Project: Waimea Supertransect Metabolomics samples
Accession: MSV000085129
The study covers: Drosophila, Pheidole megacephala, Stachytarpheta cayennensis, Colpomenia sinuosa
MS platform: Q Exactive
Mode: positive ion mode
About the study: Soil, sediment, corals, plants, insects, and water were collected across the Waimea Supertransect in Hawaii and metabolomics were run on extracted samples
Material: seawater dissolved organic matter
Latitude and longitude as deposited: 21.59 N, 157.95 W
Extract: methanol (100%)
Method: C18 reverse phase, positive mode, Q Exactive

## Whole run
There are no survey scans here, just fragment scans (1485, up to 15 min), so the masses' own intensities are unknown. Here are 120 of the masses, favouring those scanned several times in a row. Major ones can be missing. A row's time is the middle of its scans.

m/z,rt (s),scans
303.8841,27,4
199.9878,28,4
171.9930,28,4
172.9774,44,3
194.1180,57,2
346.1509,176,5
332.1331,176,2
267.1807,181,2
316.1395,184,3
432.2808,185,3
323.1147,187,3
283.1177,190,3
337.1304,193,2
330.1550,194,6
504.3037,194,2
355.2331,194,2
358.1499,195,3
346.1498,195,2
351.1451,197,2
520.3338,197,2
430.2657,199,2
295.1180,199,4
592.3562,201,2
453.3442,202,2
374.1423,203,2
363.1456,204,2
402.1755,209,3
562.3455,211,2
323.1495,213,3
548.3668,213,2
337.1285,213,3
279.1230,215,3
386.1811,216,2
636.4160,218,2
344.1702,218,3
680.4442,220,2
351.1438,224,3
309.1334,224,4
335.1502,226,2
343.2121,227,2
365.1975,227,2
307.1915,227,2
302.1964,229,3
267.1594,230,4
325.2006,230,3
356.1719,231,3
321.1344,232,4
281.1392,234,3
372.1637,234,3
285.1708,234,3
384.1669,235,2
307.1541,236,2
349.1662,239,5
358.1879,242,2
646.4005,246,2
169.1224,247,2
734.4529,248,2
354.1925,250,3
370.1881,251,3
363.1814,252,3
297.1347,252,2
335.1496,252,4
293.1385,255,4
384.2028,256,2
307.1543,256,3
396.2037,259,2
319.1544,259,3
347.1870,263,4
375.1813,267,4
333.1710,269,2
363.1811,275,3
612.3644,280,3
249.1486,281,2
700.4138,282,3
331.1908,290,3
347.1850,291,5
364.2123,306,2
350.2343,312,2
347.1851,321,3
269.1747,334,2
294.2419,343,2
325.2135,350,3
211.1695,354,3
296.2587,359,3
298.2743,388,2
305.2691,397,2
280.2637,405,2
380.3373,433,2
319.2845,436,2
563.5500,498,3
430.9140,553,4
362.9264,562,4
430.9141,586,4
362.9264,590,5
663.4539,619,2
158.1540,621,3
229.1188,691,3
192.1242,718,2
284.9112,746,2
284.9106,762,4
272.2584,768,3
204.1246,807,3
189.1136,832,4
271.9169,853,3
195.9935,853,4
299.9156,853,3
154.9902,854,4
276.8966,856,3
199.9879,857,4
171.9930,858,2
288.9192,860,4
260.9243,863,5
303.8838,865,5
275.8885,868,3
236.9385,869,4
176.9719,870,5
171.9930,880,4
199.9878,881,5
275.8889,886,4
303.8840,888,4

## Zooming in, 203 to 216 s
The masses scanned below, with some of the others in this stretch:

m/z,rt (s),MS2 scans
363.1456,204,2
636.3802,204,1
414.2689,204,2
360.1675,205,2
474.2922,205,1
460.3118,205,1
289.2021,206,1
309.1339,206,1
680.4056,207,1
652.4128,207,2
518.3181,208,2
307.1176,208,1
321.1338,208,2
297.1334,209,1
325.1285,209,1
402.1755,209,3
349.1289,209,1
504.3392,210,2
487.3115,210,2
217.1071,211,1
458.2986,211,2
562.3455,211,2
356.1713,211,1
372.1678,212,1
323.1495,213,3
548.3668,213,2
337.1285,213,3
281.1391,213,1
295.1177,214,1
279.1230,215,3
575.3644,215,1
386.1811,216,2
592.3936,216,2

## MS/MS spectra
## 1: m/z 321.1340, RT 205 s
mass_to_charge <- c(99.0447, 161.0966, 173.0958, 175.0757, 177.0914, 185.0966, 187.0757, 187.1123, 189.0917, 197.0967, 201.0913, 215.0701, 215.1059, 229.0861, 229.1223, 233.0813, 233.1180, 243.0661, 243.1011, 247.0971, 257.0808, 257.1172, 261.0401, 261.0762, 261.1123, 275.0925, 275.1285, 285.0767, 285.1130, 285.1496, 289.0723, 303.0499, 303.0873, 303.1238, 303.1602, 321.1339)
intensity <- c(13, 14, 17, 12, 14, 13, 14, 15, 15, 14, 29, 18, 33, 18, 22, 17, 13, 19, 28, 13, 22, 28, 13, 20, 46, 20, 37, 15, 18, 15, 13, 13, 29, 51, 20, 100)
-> The ion is C17H21O6+.
Annotated peaks: 99.0447 C5H7O2+; 161.0966 C11H13O+; 175.0757 C11H11O2+; 177.0914 C11H13O2+; 185.0966 C13H13O+; 187.0757 C12H11O2+; 187.1123 C13H15O+; 189.0917 C12H13O2+; 197.0967 C14H13O+; 201.0913 C13H13O2+; 229.0861 C14H13O3+; 229.1223 C15H17O2+; 233.0813 C13H13O4+; 233.1180 C14H17O3+; 243.0661 C14H11O4+; 247.0971 C14H15O4+; 257.0808 C15H13O4+; 257.1172 C16H17O3+; 261.0762 C14H13O5+; 261.1123 C15H17O4+; 275.0925 C15H15O5+; 275.1285 C16H19O4+; 285.1130 C17H17O4+; 303.1238 C17H19O5+; 321.1339 C17H21O6+ precursor

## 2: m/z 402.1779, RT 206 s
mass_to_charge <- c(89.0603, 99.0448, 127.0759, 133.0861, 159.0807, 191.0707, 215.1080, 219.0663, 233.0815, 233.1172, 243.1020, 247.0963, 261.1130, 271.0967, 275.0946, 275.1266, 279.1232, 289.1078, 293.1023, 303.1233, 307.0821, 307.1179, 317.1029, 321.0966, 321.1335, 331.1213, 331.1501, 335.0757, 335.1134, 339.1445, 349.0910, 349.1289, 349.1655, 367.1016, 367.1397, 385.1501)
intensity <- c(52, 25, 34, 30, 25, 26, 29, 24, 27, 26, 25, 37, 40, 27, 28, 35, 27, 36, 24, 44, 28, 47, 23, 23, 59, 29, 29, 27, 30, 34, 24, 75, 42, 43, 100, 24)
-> C18H28NO9+; most likely C18H24O9 as [M+NH4]+. No structure assigned.
Annotated peaks: 89.0603 C4H9O2+; 99.0448 C5H7O2+; 127.0759 C7H11O2+; 133.0861 C6H13O3+; 159.0807 C11H11O+; 191.0707 C11H11O3+; 215.1080 C14H15O2+; 219.0663 C12H11O4+; 233.1172 C14H17O3+; 243.1020 C15H15O3+; 261.1130 C15H17O4+; 271.0967 C16H15O4+; 279.1232 C15H19O5+; 289.1078 C16H17O5+; 293.1023 C15H17O6+; 303.1233 C17H19O5+; 307.0821 C15H15O7+; 307.1179 C16H19O6+; 317.1029 C17H17O6+; 321.1335 C17H21O6+; 335.1134 C17H19O7+; 339.1445 C17H23O7+; 349.1289 C18H21O7+; 367.1397 C18H23O8+; 385.1501 C18H25O9+

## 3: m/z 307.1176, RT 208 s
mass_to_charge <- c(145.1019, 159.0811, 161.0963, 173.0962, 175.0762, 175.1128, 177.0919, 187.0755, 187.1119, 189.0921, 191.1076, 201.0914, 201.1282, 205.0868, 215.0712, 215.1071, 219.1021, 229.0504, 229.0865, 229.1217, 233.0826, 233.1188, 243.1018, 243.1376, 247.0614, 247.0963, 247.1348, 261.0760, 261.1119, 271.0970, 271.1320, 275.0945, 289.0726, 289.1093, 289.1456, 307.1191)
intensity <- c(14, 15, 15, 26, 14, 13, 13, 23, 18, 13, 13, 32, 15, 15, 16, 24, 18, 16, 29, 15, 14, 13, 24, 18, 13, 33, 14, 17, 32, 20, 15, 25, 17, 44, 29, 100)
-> Tentative composition C16H19O6+.
Annotated peaks: 145.1019 C11H13+; 159.0811 C11H11O+; 161.0963 C11H13O+; 173.0962 C12H13O+; 175.0762 C11H11O2+; 175.1128 C12H15O+; 177.0919 C11H13O2+; 187.0755 C12H11O2+; 187.1119 C13H15O+; 189.0921 C12H13O2+; 191.1076 C12H15O2+; 201.0914 C13H13O2+; 201.1282 C14H17O+; 205.0868 C12H13O3+; 215.0712 C13H11O3+; 215.1071 C14H15O2+; 219.1021 C13H15O3+; 229.0504 C13H9O4+; 229.0865 C14H13O3+; 233.0826 C13H13O4+; 233.1188 C14H17O3+; 243.1018 C15H15O3+; 247.0614 C13H11O5+; 261.0760 C14H13O5+; 271.0970 C16H15O4+; 289.1093 C16H17O5+; 307.1191 C16H19O6+ precursor

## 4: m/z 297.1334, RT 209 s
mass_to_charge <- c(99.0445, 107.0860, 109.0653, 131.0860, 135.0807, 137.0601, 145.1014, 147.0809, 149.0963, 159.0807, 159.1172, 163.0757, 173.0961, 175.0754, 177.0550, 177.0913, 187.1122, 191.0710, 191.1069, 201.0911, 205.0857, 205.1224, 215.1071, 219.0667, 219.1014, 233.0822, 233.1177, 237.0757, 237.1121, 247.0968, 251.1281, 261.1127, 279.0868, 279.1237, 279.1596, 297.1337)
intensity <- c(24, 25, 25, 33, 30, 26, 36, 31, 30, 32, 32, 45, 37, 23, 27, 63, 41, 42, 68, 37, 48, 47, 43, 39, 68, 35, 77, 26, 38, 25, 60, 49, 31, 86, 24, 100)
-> C15H21O6+; most likely C15H20O6 as [M+H]+. No structure assigned.
Annotated peaks: 99.0445 C5H7O2+; 107.0860 C8H11+; 109.0653 C7H9O+; 131.0860 C10H11+; 135.0807 C9H11O+; 137.0601 C8H9O2+; 145.1014 C11H13+; 147.0809 C10H11O+; 149.0963 C10H13O+; 159.0807 C11H11O+; 159.1172 C12H15+; 163.0757 C10H11O2+; 173.0961 C12H13O+; 175.0754 C11H11O2+; 177.0550 C10H9O3+; 177.0913 C11H13O2+; 187.1122 C13H15O+; 191.0710 C11H11O3+; 191.1069 C12H15O2+; 201.0911 C13H13O2+; 205.1224 C13H17O2+; 215.1071 C14H15O2+; 219.0667 C12H11O4+; 233.0822 C13H13O4+; 233.1177 C14H17O3+; 237.0757 C12H13O5+; 237.1121 C13H17O4+; 247.0968 C14H15O4+; 251.1281 C14H19O4+; 261.1127 C15H17O4+; 279.1237 C15H19O5+; 297.1337 C15H21O6+ precursor

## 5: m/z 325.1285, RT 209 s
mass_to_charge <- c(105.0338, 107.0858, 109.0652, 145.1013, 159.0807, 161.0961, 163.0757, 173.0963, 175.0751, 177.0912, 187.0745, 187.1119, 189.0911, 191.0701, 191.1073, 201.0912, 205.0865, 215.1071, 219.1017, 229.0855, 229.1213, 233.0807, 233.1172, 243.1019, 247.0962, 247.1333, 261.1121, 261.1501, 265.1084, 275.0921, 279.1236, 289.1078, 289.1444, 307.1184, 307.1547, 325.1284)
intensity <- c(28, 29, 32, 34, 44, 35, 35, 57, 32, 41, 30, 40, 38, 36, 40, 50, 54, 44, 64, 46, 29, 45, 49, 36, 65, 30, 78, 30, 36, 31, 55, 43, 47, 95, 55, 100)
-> C16H21O7+; most likely C16H20O7 as [M+H]+. No structure assigned.
Annotated peaks: 105.0338 C7H5O+; 107.0858 C8H11+; 109.0652 C7H9O+; 145.1013 C11H13+; 159.0807 C11H11O+; 161.0961 C11H13O+; 163.0757 C10H11O2+; 173.0963 C12H13O+; 177.0912 C11H13O2+; 187.1119 C13H15O+; 189.0911 C12H13O2+; 191.1073 C12H15O2+; 201.0912 C13H13O2+; 205.0865 C12H13O3+; 215.1071 C14H15O2+; 219.1017 C13H15O3+; 233.1172 C14H17O3+; 243.1019 C15H15O3+; 247.1333 C15H19O3+; 261.1121 C15H17O4+; 265.1084 C14H17O5+; 275.0921 C15H15O5+; 279.1236 C15H19O5+; 289.1078 C16H17O5+; 307.1184 C16H19O6+; 325.1284 C16H21O7+ precursor

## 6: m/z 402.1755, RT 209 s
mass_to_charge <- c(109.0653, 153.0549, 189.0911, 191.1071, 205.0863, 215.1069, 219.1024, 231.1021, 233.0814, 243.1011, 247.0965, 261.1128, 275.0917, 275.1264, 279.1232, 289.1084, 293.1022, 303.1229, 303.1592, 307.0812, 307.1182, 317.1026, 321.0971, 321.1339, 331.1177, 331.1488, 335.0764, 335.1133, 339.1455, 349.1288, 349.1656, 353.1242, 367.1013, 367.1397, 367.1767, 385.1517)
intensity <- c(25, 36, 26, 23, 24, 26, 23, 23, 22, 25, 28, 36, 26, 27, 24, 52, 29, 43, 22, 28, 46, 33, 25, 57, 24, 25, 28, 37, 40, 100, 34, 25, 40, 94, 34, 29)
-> C18H28NO9+; most likely C18H24O9 as [M+NH4]+. No structure assigned.
Annotated peaks: 109.0653 C7H9O+; 153.0549 C8H9O3+; 189.0911 C12H13O2+; 191.1071 C12H15O2+; 205.0863 C12H13O3+; 215.1069 C14H15O2+; 219.1024 C13H15O3+; 261.1128 C15H17O4+; 275.0917 C15H15O5+; 279.1232 C15H19O5+; 289.1084 C16H17O5+; 293.1022 C15H17O6+; 303.1229 C17H19O5+; 307.0812 C15H15O7+; 307.1182 C16H19O6+; 317.1026 C17H17O6+; 321.0971 C16H17O7+; 321.1339 C17H21O6+; 331.1177 C18H19O6+; 335.1133 C17H19O7+; 339.1455 C17H23O7+; 349.1288 C18H21O7+; 353.1242 C17H21O8+; 367.1397 C18H23O8+; 385.1517 C18H25O9+

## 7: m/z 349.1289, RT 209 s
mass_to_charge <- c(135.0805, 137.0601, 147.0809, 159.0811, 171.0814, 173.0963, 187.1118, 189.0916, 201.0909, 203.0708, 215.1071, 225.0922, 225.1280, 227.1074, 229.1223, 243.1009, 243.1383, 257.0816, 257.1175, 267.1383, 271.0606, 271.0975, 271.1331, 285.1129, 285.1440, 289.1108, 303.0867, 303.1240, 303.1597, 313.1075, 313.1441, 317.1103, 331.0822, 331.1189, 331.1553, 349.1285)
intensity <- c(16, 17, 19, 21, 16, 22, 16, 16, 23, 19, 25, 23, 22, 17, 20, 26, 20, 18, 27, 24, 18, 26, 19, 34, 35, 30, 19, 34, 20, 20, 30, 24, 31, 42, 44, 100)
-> Tentative composition C18H21O7+. This ion alone may not settle the call.
Annotated peaks: 135.0805 C9H11O+; 137.0601 C8H9O2+; 147.0809 C10H11O+; 159.0811 C11H11O+; 171.0814 C12H11O+; 173.0963 C12H13O+; 187.1118 C13H15O+; 189.0916 C12H13O2+; 203.0708 C12H11O3+; 215.1071 C14H15O2+; 225.0922 C15H13O2+; 225.1280 C16H17O+; 227.1074 C15H15O2+; 229.1223 C15H17O2+; 243.1383 C16H19O2+; 257.0816 C15H13O4+; 257.1175 C16H17O3+; 271.0606 C15H11O5+; 271.0975 C16H15O4+; 271.1331 C17H19O3+; 285.1129 C17H17O4+; 303.0867 C16H15O6+; 303.1240 C17H19O5+; 313.1075 C18H17O5+; 331.1189 C18H19O6+; 349.1285 C18H21O7+ precursor

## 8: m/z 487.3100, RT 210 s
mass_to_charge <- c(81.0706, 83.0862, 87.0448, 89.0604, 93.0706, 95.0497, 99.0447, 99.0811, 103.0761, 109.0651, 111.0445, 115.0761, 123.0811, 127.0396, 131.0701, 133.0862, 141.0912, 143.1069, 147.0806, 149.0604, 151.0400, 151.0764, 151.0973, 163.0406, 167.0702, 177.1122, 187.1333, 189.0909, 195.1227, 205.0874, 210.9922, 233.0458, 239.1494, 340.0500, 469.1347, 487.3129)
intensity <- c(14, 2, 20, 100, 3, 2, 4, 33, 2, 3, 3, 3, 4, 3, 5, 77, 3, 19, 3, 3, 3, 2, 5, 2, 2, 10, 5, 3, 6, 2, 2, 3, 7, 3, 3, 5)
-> The ion is C22H47O11+. Likely class: Organooxygen compounds.
Annotated peaks: 81.0706 C6H9+; 87.0448 C4H7O2+; 89.0604 C4H9O2+; 99.0447 C5H7O2+; 99.0811 C6H11O+; 131.0701 C6H11O3+; 133.0862 C6H13O3+; 143.1069 C8H15O2+; 151.0973 C6H15O4+; 177.1122 C8H17O4+; 187.1333 C10H19O3+; 195.1227 C8H19O5+; 239.1494 C10H23O6+; 487.3129 C22H47O11+ precursor

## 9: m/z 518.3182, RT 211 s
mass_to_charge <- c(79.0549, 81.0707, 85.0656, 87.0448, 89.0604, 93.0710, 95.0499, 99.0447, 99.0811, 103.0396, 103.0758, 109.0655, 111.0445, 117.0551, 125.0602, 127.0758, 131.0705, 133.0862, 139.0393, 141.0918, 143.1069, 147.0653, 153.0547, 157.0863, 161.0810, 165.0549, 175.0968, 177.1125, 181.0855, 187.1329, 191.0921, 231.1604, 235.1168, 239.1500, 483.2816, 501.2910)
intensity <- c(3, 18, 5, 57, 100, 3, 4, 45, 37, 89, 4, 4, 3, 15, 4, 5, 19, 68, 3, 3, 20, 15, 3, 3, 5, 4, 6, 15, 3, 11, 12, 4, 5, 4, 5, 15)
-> C22H48NO12+; most likely C22H44O12 as [M+NH4]+. No structure assigned.
Annotated peaks: 81.0707 C6H9+; 85.0656 C5H9O+; 87.0448 C4H7O2+; 89.0604 C4H9O2+; 95.0499 C6H7O+; 99.0447 C5H7O2+; 99.0811 C6H11O+; 103.0396 C4H7O3+; 103.0758 C5H11O2+; 117.0551 C5H9O3+; 127.0758 C7H11O2+; 131.0705 C6H11O3+; 133.0862 C6H13O3+; 143.1069 C8H15O2+; 147.0653 C6H11O4+; 161.0810 C7H13O4+; 175.0968 C8H15O4+; 177.1125 C8H17O4+; 187.1329 C10H19O3+; 191.0921 C8H15O5+; 483.2816 C22H43O11+; 501.2910 C22H45O12+

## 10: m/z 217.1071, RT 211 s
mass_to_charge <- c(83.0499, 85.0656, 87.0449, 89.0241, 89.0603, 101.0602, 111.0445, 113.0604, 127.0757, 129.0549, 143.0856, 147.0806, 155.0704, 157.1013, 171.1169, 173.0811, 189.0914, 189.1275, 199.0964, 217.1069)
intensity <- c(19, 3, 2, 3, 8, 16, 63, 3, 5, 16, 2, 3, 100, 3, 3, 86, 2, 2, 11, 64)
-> Tentatively Lactone G (AA-DEG), O=C1CCCCC(=O)OCCOCCO1 (C10H16O5, [M+H]+).
Chance of each structure for C10H16O5 [M+H]+: Lactone G (AA-DEG), O=C1CCCCC(=O)OCCOCCO1 62%; none of these 38%
Annotated peaks: 83.0499 C5H7O+; 89.0603 C4H9O2+; 101.0602 C5H9O2+; 111.0445 C6H7O2+; 127.0757 C7H11O2+; 129.0549 C6H9O3+; 155.0704 C8H11O3+; 173.0811 C8H13O4+; 217.1069 C10H17O5+ precursor

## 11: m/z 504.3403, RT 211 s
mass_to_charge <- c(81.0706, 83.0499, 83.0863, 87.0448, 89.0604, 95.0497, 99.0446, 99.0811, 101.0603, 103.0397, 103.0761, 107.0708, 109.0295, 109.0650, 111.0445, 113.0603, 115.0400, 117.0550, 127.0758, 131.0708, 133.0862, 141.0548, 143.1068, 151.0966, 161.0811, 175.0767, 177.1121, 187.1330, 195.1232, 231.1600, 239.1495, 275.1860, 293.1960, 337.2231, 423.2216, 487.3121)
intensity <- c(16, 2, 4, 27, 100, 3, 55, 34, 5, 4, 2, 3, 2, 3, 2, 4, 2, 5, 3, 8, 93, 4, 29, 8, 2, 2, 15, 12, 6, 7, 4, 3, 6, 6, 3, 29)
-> C22H50NO11+; most likely C22H46O11 as [M+NH4]+. No structure assigned. Likely class: Organooxygen compounds.
Annotated peaks: 81.0706 C6H9+; 87.0448 C4H7O2+; 89.0604 C4H9O2+; 99.0446 C5H7O2+; 99.0811 C6H11O+; 101.0603 C5H9O2+; 113.0603 C6H9O2+; 117.0550 C5H9O3+; 131.0708 C6H11O3+; 133.0862 C6H13O3+; 143.1068 C8H15O2+; 151.0966 C6H15O4+; 177.1121 C8H17O4+; 187.1330 C10H19O3+; 195.1232 C8H19O5+; 231.1600 C12H23O4+; 487.3121 C22H47O11+

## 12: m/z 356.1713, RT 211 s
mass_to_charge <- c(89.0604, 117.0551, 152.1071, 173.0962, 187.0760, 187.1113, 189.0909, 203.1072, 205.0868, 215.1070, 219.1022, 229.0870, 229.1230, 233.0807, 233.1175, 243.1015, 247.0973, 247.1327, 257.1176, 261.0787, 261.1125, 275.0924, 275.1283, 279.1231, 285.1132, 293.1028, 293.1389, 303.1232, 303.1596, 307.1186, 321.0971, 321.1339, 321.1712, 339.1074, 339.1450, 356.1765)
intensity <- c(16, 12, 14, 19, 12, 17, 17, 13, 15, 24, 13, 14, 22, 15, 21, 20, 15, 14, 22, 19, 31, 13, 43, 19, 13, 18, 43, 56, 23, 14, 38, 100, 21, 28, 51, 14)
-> Reads as calcium adduct ion (CaC13H32O8+).

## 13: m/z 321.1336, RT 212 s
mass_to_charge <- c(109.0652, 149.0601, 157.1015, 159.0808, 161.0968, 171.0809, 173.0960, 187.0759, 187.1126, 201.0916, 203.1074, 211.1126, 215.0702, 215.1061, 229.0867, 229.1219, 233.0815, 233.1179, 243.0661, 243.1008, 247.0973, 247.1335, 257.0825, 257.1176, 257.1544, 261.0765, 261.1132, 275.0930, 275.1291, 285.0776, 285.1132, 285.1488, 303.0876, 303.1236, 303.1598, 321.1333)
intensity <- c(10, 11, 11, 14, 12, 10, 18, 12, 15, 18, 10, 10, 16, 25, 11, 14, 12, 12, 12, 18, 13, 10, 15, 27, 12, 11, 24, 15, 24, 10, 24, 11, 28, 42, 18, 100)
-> C17H21O6+; most likely C17H20O6 as [M+H]+. No structure assigned.
Annotated peaks: 109.0652 C7H9O+; 149.0601 C9H9O2+; 157.1015 C12H13+; 159.0808 C11H11O+; 161.0968 C11H13O+; 171.0809 C12H11O+; 173.0960 C12H13O+; 187.0759 C12H11O2+; 187.1126 C13H15O+; 201.0916 C13H13O2+; 203.1074 C13H15O2+; 211.1126 C15H15O+; 229.0867 C14H13O3+; 233.0815 C13H13O4+; 233.1179 C14H17O3+; 243.0661 C14H11O4+; 247.0973 C14H15O4+; 247.1335 C15H19O3+; 257.0825 C15H13O4+; 257.1176 C16H17O3+; 261.0765 C14H13O5+; 261.1132 C15H17O4+; 275.0930 C15H15O5+; 275.1291 C16H19O4+; 285.1132 C17H17O4+; 303.1236 C17H19O5+; 321.1333 C17H21O6+ precursor

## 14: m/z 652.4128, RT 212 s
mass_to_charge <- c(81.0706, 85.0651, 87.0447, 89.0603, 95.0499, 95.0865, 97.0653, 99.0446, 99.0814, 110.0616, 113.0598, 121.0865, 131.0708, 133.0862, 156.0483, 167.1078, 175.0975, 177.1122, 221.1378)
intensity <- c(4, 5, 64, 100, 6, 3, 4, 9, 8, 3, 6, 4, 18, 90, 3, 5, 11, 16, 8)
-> Tentatively HO-PEG14-OH, OCCOCCOCCOCCOCCOCCOCCOCCOCCOCCOCCOCCOCCOCCO (C28H58O15, [M+NH4]+).
Chance of each structure for C28H58O15 [M+NH4]+: HO-PEG14-OH, OCCOCCOCCOCCOCCOCCOCCOCCOCCOCCOCCOCCOCCOCCO 66%; none of these 34%
Annotated peaks: 85.0651 C5H9O+; 87.0447 C4H7O2+; 89.0603 C4H9O2+; 95.0499 C6H7O+; 97.0653 C6H9O+; 99.0446 C5H7O2+; 99.0814 C6H11O+; 113.0598 C6H9O2+; 131.0708 C6H11O3+; 133.0862 C6H13O3+; 167.1078 C10H15O2+; 175.0975 C8H15O4+; 177.1122 C8H17O4+

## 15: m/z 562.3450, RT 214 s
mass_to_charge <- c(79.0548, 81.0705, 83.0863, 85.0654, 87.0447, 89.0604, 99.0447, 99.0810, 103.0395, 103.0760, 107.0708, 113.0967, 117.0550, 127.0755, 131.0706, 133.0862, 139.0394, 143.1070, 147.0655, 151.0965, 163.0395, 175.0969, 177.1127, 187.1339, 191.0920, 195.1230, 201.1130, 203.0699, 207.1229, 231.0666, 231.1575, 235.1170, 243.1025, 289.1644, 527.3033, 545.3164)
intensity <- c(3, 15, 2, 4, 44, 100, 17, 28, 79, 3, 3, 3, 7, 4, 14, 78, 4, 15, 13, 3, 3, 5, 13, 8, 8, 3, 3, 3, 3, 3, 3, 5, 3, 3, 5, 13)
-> C24H52NO13+; most likely C24H48O13 as [M+NH4]+. No structure assigned.
Annotated peaks: 81.0705 C6H9+; 85.0654 C5H9O+; 87.0447 C4H7O2+; 89.0604 C4H9O2+; 99.0447 C5H7O2+; 99.0810 C6H11O+; 103.0395 C4H7O3+; 117.0550 C5H9O3+; 127.0755 C7H11O2+; 131.0706 C6H11O3+; 133.0862 C6H13O3+; 143.1070 C8H15O2+; 147.0655 C6H11O4+; 175.0969 C8H15O4+; 177.1127 C8H17O4+; 187.1339 C10H19O3+; 191.0920 C8H15O5+

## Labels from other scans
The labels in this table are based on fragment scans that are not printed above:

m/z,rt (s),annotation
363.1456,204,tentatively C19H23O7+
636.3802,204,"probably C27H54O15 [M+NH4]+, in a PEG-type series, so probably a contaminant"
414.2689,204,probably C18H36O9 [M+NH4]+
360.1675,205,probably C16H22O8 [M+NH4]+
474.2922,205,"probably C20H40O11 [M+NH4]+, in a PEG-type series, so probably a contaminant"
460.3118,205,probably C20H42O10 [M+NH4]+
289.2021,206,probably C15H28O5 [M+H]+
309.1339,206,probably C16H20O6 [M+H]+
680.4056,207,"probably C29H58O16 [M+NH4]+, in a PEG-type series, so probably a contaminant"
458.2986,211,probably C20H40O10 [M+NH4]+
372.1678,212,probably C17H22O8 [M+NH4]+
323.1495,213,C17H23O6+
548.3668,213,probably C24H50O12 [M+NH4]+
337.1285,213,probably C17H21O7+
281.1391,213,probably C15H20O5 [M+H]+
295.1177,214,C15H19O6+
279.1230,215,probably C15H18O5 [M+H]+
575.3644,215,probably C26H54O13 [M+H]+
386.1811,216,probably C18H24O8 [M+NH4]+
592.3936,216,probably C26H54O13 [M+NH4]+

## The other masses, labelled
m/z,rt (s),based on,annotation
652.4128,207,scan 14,"tentatively HO-PEG14-OH, C28H58O15 [M+NH4]+, usually a lab contaminant"
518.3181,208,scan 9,"probably C22H44O12 [M+NH4]+, in a PEG-type series, so probably a contaminant"
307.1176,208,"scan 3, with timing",probably [M+H-H2O]+ of the molecule that gives 325.1285 (C16H20O7)
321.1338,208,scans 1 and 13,probably C17H20O6 [M+H]+
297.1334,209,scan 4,probably C15H20O6 [M+H]+
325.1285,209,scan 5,probably C16H20O7 [M+H]+
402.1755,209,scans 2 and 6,probably C18H24O9 [M+NH4]+
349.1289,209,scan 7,tentatively C18H21O7+
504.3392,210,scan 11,probably C22H46O11 [M+NH4]+
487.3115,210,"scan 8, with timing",probably [M+H]+ of the molecule that gives 504.3392 (C22H46O11)
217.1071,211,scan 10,"tentatively Lactone G (AA-DEG), C10H16O5 [M+H]+, usually a lab contaminant"
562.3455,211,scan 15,"probably C24H48O13 [M+NH4]+, in a PEG-type series, so probably a contaminant"
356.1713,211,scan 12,probably a calcium adduct ion

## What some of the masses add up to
- At 209 s, 2 masses probably come from one molecule, C16H20O7: 325.1285 [M+H]+ and 307.1176 [M+H-H2O]+.
- At 210 s, 2 masses probably come from one molecule, C22H46O11: 504.3392 [M+NH4]+ and 487.3115 [M+H]+.